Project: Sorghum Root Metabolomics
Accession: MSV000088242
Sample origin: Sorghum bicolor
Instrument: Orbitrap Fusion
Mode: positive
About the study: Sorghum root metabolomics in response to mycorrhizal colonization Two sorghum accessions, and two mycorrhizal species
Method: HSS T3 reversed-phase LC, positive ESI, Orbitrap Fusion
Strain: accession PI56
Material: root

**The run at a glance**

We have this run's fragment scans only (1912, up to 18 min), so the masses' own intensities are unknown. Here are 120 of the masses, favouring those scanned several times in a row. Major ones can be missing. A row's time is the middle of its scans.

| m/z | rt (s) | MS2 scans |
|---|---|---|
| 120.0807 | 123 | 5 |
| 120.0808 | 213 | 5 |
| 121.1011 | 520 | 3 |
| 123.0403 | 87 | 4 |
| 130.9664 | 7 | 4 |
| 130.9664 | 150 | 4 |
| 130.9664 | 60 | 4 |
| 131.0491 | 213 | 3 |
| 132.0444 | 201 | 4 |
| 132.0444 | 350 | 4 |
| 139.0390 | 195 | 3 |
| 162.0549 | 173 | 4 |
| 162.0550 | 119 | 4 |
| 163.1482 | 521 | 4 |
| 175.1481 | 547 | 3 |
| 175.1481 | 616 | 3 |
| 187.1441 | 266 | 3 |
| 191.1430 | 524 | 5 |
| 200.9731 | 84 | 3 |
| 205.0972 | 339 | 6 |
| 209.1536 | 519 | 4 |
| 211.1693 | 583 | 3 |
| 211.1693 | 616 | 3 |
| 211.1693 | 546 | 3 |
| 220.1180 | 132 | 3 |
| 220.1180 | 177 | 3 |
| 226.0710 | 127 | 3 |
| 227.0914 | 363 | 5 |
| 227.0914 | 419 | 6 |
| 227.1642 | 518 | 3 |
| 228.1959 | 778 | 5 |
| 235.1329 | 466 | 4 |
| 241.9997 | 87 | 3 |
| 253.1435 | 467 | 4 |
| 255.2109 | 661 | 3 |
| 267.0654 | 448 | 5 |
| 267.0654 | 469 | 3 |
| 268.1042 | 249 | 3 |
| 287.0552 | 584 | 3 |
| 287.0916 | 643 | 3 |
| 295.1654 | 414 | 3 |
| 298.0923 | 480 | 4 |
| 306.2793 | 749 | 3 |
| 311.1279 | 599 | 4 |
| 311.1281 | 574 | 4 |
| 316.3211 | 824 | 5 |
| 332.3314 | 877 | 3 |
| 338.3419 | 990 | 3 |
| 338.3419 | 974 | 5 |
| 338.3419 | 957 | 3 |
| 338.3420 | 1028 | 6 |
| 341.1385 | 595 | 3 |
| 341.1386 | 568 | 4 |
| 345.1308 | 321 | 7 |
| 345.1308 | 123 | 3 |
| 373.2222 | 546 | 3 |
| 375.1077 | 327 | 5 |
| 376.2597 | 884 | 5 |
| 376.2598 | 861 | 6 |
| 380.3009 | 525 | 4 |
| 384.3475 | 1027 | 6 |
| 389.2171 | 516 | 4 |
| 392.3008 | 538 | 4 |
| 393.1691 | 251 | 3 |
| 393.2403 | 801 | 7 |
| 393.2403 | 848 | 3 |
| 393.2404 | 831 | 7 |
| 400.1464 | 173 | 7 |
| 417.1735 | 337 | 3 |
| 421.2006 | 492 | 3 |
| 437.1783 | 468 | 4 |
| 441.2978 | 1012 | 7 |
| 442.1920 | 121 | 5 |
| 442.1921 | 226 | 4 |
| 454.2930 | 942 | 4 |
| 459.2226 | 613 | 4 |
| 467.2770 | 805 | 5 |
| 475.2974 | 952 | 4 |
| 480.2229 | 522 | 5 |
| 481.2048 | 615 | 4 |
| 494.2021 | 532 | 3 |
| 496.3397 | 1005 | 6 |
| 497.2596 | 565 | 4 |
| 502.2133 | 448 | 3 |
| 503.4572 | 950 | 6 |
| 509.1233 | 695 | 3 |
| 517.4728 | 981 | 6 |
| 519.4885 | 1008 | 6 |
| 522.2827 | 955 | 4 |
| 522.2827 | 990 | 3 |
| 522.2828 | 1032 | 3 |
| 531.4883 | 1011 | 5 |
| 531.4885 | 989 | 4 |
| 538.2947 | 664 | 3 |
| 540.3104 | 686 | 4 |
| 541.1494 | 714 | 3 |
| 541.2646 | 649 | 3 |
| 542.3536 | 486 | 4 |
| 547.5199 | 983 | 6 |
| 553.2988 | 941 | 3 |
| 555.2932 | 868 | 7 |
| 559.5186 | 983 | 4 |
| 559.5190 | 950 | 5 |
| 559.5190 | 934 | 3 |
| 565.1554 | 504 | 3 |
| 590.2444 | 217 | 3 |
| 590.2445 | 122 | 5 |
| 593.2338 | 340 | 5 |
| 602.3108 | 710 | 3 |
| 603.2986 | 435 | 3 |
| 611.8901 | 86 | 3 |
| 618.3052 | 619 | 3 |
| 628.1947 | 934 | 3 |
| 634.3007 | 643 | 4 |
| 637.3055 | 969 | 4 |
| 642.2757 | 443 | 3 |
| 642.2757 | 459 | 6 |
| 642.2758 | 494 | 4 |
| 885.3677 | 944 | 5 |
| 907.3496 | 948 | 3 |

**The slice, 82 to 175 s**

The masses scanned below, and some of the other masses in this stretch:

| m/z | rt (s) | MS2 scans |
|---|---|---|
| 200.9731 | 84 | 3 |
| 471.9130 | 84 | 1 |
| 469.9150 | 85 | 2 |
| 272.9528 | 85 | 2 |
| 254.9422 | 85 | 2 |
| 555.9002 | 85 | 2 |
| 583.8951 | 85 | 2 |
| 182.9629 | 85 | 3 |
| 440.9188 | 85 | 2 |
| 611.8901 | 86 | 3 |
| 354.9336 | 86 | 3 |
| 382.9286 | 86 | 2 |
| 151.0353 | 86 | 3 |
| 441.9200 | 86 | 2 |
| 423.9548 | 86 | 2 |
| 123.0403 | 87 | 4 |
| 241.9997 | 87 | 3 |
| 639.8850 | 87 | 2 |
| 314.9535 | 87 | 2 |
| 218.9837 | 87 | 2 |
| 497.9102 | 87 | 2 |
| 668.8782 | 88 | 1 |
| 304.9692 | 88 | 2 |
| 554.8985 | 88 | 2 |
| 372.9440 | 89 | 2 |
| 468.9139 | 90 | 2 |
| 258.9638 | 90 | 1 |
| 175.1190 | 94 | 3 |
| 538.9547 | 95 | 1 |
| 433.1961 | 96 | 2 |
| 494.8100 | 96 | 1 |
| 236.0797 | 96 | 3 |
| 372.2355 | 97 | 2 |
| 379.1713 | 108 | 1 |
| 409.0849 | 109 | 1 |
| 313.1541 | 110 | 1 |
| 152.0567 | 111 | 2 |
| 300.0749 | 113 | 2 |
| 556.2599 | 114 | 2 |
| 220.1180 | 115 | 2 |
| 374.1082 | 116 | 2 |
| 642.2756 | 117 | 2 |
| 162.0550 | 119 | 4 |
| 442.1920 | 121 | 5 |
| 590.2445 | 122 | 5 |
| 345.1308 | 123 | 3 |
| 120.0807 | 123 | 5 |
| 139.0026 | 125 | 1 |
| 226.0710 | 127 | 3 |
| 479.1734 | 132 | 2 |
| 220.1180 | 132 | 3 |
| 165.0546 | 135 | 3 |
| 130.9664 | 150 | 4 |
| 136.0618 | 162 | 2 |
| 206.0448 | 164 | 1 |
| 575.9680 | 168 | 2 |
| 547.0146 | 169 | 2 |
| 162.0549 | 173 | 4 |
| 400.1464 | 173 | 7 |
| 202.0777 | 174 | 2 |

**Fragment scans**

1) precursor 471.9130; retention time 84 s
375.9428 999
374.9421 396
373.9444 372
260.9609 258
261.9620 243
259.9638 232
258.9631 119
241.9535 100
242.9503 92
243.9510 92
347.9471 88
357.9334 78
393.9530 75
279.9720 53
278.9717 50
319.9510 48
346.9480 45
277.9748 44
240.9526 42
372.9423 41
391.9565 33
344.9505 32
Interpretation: Likely inorganic or metal-containing ion.

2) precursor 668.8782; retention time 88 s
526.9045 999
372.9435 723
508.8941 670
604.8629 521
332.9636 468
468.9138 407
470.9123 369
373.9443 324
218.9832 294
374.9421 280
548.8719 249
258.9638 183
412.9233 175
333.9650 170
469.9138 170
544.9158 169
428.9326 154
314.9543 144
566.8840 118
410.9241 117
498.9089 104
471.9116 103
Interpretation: Likely inorganic or metal-containing ion.

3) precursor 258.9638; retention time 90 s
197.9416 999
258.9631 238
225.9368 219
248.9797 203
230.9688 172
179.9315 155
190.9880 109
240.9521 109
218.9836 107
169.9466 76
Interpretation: Likely inorganic or metal-containing ion.

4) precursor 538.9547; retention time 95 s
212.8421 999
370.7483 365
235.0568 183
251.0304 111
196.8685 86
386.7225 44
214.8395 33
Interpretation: Likely inorganic or metal-containing ion.

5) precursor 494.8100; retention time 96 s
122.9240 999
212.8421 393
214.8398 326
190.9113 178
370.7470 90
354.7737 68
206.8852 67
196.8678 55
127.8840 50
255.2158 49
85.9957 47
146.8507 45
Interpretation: Likely inorganic or metal-containing ion.

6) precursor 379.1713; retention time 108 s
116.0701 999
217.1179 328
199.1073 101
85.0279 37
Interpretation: Ion C15H27N2O9+, likely [M+H]+ of C15H26N2O9; structure open.
Annotated peaks:
- 217.1179: C9H17N2O4+ (loss of C6H10O5)
- 199.1073: C9H15N2O3+ (loss of C6H12O6)
- 116.0701: C5H10NO2+

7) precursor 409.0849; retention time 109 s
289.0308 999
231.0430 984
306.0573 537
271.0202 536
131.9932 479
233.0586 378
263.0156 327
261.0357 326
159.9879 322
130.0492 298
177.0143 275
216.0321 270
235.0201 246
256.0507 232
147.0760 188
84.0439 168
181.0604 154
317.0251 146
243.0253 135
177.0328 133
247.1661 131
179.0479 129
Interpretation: Small ions: 147.0760 C5H11N2O3+, 130.0492 C5H8NO3+, 84.0439 C4H6NO+. Possible markers: 84.0439 (glutamate or glutamine fragment). Ranked ion formulas (unconfirmed): C13H21N4O7S2+ 0.12. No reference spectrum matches.

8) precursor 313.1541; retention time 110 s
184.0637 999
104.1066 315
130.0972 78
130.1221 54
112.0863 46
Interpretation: Small ions: 130.1221 C7H16NO+, 130.0972 C5H12N3O+, 104.1066 C5H14NO+. Possible markers: 104.1066 (choline). No formula scored well. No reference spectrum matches.

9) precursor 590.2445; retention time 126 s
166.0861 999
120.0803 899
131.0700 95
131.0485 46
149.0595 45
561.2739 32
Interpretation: Composition C26H40NO14+; not identified further.
Annotated peaks:
- 166.0861: C9H12NO2+
- 149.0595: C9H9O2+
- 131.0700: C6H11O3+
- 131.0485: C9H7O+
- 120.0803: C8H10N+

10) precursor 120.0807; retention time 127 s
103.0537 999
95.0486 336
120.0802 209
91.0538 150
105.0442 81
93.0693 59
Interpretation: Composition C8H10N+; not identified further.
Annotated peaks:
- 120.0802: C8H10N+ precursor
- 103.0537: C8H7+ (loss of NH3)
- 93.0693: C7H9+ (loss of HCN)
- 91.0538: C7H7+ (loss of CH3N)

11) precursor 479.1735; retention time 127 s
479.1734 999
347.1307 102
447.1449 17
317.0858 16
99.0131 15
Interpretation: Ion C18H32NaO13+, likely [M+Na]+ of C18H32O13; structure open.
Annotated peaks:
- 479.1734: C18H32NaO13+ precursor
- 447.1449: C17H28NaO12+ (loss of CH4O)
- 347.1307: C13H24NaO9+ (loss of C5H8O4)

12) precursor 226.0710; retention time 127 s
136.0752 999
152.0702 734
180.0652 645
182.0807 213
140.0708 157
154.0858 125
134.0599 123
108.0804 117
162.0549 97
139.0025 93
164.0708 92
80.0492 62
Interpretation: Ion C10H12NO5+, likely [M+H]+ of C10H11NO5; structure open.
Annotated peaks:
- 182.0807: C9H12NO3+ (loss of CO2)
- 180.0652: C9H10NO3+ (loss of CH2O2)
- 164.0708: C9H10NO2+ (loss of CH2O3)
- 162.0549: C9H8NO2+ (loss of CH2O2 + H2O)
- 154.0858: C8H12NO2+ (loss of C2O3)
- 152.0702: C8H10NO2+ (loss of C2H2O3)
- 140.0708: C7H10NO2+ (loss of C3H2O3)
- 136.0752: C8H10NO+ (loss of C2H2O4)
- 134.0599: C8H8NO+ (loss of C2H4O4)
- 108.0804: C7H10N+ (loss of C3H2O5)
- 80.0492: C5H6N+ (loss of C5H6O5)

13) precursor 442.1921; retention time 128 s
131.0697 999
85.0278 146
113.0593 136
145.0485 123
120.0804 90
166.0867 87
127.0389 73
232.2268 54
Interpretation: Ion C17H32NO12+, likely [M+NH4]+ of C17H28O12; structure open.
Annotated peaks:
- 232.2268: C13H30NO2+
- 145.0485: C6H9O4+
- 131.0697: C6H11O3+
- 127.0389: C6H7O3+
- 113.0593: C6H9O2+
- 85.0278: C4H5O2+

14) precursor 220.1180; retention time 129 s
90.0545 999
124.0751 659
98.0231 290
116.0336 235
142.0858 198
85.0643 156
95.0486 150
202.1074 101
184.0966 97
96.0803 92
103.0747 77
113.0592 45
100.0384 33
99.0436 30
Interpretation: Level 2: pantothenic acid | C9H17NO5 | [M+H]+ | CC(C)(CO)C(O)C(=O)NCCC(=O)O.
Annotated peaks:
- 202.1074: C9H16NO4+ (loss of H2O)
- 184.0966: C9H14NO3+ (loss of 2 H2O)
- 142.0858: C7H12NO2+ (loss of C2H6O3)
- 124.0751: C7H10NO+
- 116.0336: C4H6NO3+ (*C(=O)NCCC(=O)O)
- 98.0231: C4H4NO2+
- 95.0486: C6H7O+
- 90.0545: C3H8NO2+ (loss of C6H10O3)
- 85.0643: C5H9O+ (loss of C4H9NO4)

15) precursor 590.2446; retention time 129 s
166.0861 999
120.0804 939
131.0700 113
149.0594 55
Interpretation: Composition C26H40NO14+; not identified further.
Annotated peaks:
- 166.0861: C9H12NO2+
- 149.0594: C9H9O2+
- 131.0700: C6H11O3+
- 120.0804: C8H10N+

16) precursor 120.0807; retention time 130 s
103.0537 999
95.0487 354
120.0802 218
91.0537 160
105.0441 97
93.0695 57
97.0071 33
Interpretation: Composition C8H10N+; not identified further.
Annotated peaks:
- 120.0802: C8H10N+ precursor
- 103.0537: C8H7+ (loss of NH3)
- 93.0695: C7H9+ (loss of HCN)
- 91.0537: C7H7+ (loss of CH3N)

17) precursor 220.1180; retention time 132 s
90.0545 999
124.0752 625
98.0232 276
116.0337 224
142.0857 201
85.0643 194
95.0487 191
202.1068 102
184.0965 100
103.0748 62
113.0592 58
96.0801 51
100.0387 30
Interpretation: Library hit: pantothenic acid; C9H17NO5; [M+H]+; CC(C)(CO)C(O)C(=O)NCCC(=O)O.
Annotated peaks:
- 202.1068: C9H16NO4+ (loss of H2O)
- 184.0965: C9H14NO3+ (loss of 2 H2O)
- 142.0857: C7H12NO2+ (loss of C2H6O3)
- 124.0752: C7H10NO+
- 116.0337: C4H6NO3+ (*C(=O)NCCC(=O)O)
- 98.0232: C4H4NO2+
- 95.0487: C6H7O+
- 90.0545: C3H8NO2+ (loss of C6H10O3)
- 85.0643: C5H9O+ (loss of C4H9NO4)

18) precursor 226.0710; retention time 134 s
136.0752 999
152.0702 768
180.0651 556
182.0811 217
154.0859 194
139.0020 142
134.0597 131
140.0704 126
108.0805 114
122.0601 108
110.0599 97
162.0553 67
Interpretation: Ion C10H12NO5+, likely [M+H]+ of C10H11NO5; structure open.
Annotated peaks:
- 182.0811: C9H12NO3+ (loss of CO2)
- 180.0651: C9H10NO3+ (loss of CH2O2)
- 162.0553: C9H8NO2+ (loss of CH2O2 + H2O)
- 154.0859: C8H12NO2+ (loss of C2O3)
- 152.0702: C8H10NO2+ (loss of C2H2O3)
- 140.0704: C7H10NO2+ (loss of C3H2O3)
- 136.0752: C8H10NO+ (loss of C2H2O4)
- 134.0597: C8H8NO+ (loss of C2H4O4)
- 122.0601: C7H8NO+ (loss of C3H4O4)
- 110.0599: C6H8NO+ (loss of C4H4O4)
- 108.0805: C7H10N+ (loss of C3H2O5)

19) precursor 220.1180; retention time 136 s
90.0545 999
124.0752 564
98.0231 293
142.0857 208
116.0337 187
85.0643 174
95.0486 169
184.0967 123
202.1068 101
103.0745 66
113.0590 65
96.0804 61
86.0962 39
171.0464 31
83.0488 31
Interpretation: Ion C9H18NO5+, likely [M+H]+ of C9H17NO5; structure open.
Annotated peaks:
- 202.1068: C9H16NO4+ (loss of H2O)
- 184.0967: C9H14NO3+ (loss of 2 H2O)
- 142.0857: C7H12NO2+ (loss of C2H6O3)
- 124.0752: C7H10NO+
- 116.0337: C4H6NO3+ (loss of C5H12O2)
- 113.0590: C6H9O2+ (loss of C3H9NO3)
- 103.0745: C5H11O2+ (loss of C4H7NO3)
- 98.0231: C4H4NO2+
- 96.0804: C6H10N+ (loss of C3H8O5)
- 95.0486: C6H7O+
- 90.0545: C3H8NO2+ (loss of C6H10O3)
- 85.0643: C5H9O+ (loss of C4H9NO4)
Structure candidates for C9H17NO5 [M+H]+, most likely first:
- pantothenic acid, CC(C)(CO)C(O)C(=O)NCCC(=O)O 0.42
- none of these 0.58

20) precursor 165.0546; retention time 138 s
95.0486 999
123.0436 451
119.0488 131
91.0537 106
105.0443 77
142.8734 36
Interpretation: Composition C9H9O3+; not identified further.
Annotated peaks:
- 123.0436: C7H7O2+ (loss of C2H2O)
- 119.0488: C8H7O+ (loss of CH2O2)
- 95.0486: C6H7O+ (loss of C3H2O2)
- 91.0537: C7H7+ (loss of C2H2O3)

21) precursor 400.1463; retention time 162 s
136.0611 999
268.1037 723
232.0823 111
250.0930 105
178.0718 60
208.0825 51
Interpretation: Ion C15H22N5O8+, likely [M+H]+ of C15H21N5O8; structure open.
Annotated peaks:
- 268.1037: C10H14N5O4+ (loss of C5H8O4)
- 250.0930: C10H12N5O3+ (loss of C5H10O5)
- 232.0823: C10H10N5O2+ (loss of C5H12O6)
- 208.0825: C8H10N5O2+ (loss of C7H12O6)
- 178.0718: C7H8N5O+
- 136.0611: C5H6N5+
Structure candidates for C15H21N5O8 [M+H]+, most likely first:
- OCC1OC(Nc2ncnc3c2ncn3C2OC(CO)C(O)C2O)C(O)C1O 0.15
- Nc1ncnc2c1ncn2C1OC(COC2OC(CO)C(O)C2O)C(O)C1O 0.04
- none of these 0.81

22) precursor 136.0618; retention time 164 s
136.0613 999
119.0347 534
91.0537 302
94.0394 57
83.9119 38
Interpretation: Composition C5H6N5+; not identified further. Class: Imidazopyrimidines.
Annotated peaks:
- 136.0613: C5H6N5+ precursor
- 119.0347: C5H3N4+ (loss of NH3)
- 94.0394: C4H4N3+ (loss of CH2N2)

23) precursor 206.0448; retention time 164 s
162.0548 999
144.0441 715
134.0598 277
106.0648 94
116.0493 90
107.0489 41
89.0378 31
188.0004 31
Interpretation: Ion C10H8NO4+, likely [M+H]+ of C10H7NO4; structure open.
Annotated peaks:
- 162.0548: C9H8NO2+ (loss of CO2)
- 144.0441: C9H6NO+ (loss of CH2O3)
- 134.0598: C8H8NO+ (loss of C2O3)
- 116.0493: C8H6N+ (loss of C2H2O4)
- 107.0489: C7H7O+ (loss of C3HNO3)
- 106.0648: C7H8N+ (loss of C3O4)

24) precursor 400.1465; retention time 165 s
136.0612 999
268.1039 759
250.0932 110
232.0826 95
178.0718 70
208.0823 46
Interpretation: Ion C15H22N5O8+, likely [M+H]+ of C15H21N5O8; structure open.
Annotated peaks:
- 268.1039: C10H14N5O4+ (loss of C5H8O4)
- 250.0932: C10H12N5O3+ (loss of C5H10O5)
- 232.0826: C10H10N5O2+ (loss of C5H12O6)
- 208.0823: C8H10N5O2+ (loss of C7H12O6)
- 178.0718: C7H8N5O+
- 136.0612: C5H6N5+
Structure candidates for C15H21N5O8 [M+H]+, most likely first:
- OCC1OC(Nc2ncnc3c2ncn3C2OC(CO)C(O)C2O)C(O)C1O 0.15
- Nc1ncnc2c1ncn2C1OC(COC2OC(CO)C(O)C2O)C(O)C1O 0.04
- none of these 0.81

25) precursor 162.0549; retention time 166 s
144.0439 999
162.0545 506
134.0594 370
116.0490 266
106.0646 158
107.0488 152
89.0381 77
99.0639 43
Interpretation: Composition C9H8NO2+; not identified further.
Annotated peaks:
- 162.0545: C9H8NO2+ precursor
- 144.0439: C9H6NO+ (loss of H2O)
- 134.0594: C8H8NO+ (loss of CO)
- 116.0490: C8H6N+ (loss of CH2O2)
- 107.0488: C7H7O+ (loss of C2HNO)
- 106.0646: C7H8N+ (loss of C2O2)
- 89.0381: C7H5+ (loss of C2H3NO2)

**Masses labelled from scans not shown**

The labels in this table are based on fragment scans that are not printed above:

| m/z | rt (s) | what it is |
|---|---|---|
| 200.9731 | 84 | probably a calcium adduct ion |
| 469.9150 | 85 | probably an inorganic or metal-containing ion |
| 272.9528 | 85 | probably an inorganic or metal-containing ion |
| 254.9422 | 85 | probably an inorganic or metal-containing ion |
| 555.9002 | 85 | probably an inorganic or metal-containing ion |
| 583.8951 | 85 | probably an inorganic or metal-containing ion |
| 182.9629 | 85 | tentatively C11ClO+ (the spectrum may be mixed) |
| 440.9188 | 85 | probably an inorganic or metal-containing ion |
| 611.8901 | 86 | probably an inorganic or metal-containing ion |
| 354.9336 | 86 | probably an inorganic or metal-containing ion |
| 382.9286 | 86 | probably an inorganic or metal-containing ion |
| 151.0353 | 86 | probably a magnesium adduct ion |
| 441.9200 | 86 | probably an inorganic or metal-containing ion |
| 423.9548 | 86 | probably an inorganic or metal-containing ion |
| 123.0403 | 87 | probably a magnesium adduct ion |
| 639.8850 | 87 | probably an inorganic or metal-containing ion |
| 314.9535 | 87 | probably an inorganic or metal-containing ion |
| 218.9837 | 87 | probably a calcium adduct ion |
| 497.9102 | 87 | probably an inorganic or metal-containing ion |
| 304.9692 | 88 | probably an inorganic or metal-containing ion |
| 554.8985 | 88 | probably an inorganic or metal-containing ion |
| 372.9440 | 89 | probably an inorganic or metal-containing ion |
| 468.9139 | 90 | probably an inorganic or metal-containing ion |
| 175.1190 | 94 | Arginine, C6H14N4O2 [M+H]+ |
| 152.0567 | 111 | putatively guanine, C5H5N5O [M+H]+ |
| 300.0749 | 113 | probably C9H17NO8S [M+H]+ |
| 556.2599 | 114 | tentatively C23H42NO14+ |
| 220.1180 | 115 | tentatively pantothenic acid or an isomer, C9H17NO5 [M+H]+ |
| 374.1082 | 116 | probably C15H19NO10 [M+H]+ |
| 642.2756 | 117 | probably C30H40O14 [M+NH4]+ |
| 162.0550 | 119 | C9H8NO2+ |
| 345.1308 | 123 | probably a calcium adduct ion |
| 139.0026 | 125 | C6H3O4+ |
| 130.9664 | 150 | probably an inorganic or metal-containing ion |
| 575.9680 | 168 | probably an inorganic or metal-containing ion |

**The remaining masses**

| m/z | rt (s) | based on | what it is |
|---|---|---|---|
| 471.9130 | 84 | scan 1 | probably an inorganic or metal-containing ion |
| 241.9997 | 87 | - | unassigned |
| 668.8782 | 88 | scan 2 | probably an inorganic or metal-containing ion |
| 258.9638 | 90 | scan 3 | probably an inorganic or metal-containing ion |
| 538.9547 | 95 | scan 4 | probably an inorganic or metal-containing ion |
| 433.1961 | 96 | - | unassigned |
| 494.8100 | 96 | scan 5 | probably an inorganic or metal-containing ion |
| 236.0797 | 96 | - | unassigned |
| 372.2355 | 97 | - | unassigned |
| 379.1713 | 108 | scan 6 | probably C15H26N2O9 [M+H]+ |
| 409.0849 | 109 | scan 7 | unassigned |
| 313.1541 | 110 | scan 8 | unassigned |
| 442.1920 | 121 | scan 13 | probably C17H28O12 [M+NH4]+ |
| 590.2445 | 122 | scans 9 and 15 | C26H40NO14+ |
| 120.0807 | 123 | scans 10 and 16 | C8H10N+ |
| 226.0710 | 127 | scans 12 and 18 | probably C10H11NO5 [M+H]+ |
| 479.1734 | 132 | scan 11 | probably C18H32O13 [M+Na]+ |
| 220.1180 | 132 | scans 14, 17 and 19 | putatively pantothenic acid, C9H17NO5 [M+H]+ |
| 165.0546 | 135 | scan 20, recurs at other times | C9H9O3+ (perhaps background, or a peak's tail) |
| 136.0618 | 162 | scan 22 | C5H6N5+ |
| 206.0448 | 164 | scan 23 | probably C10H7NO4 [M+H]+ |
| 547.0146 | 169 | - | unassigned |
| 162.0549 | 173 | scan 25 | C9H8NO2+ |
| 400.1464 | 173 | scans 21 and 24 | probably C15H21N5O8 [M+H]+ |
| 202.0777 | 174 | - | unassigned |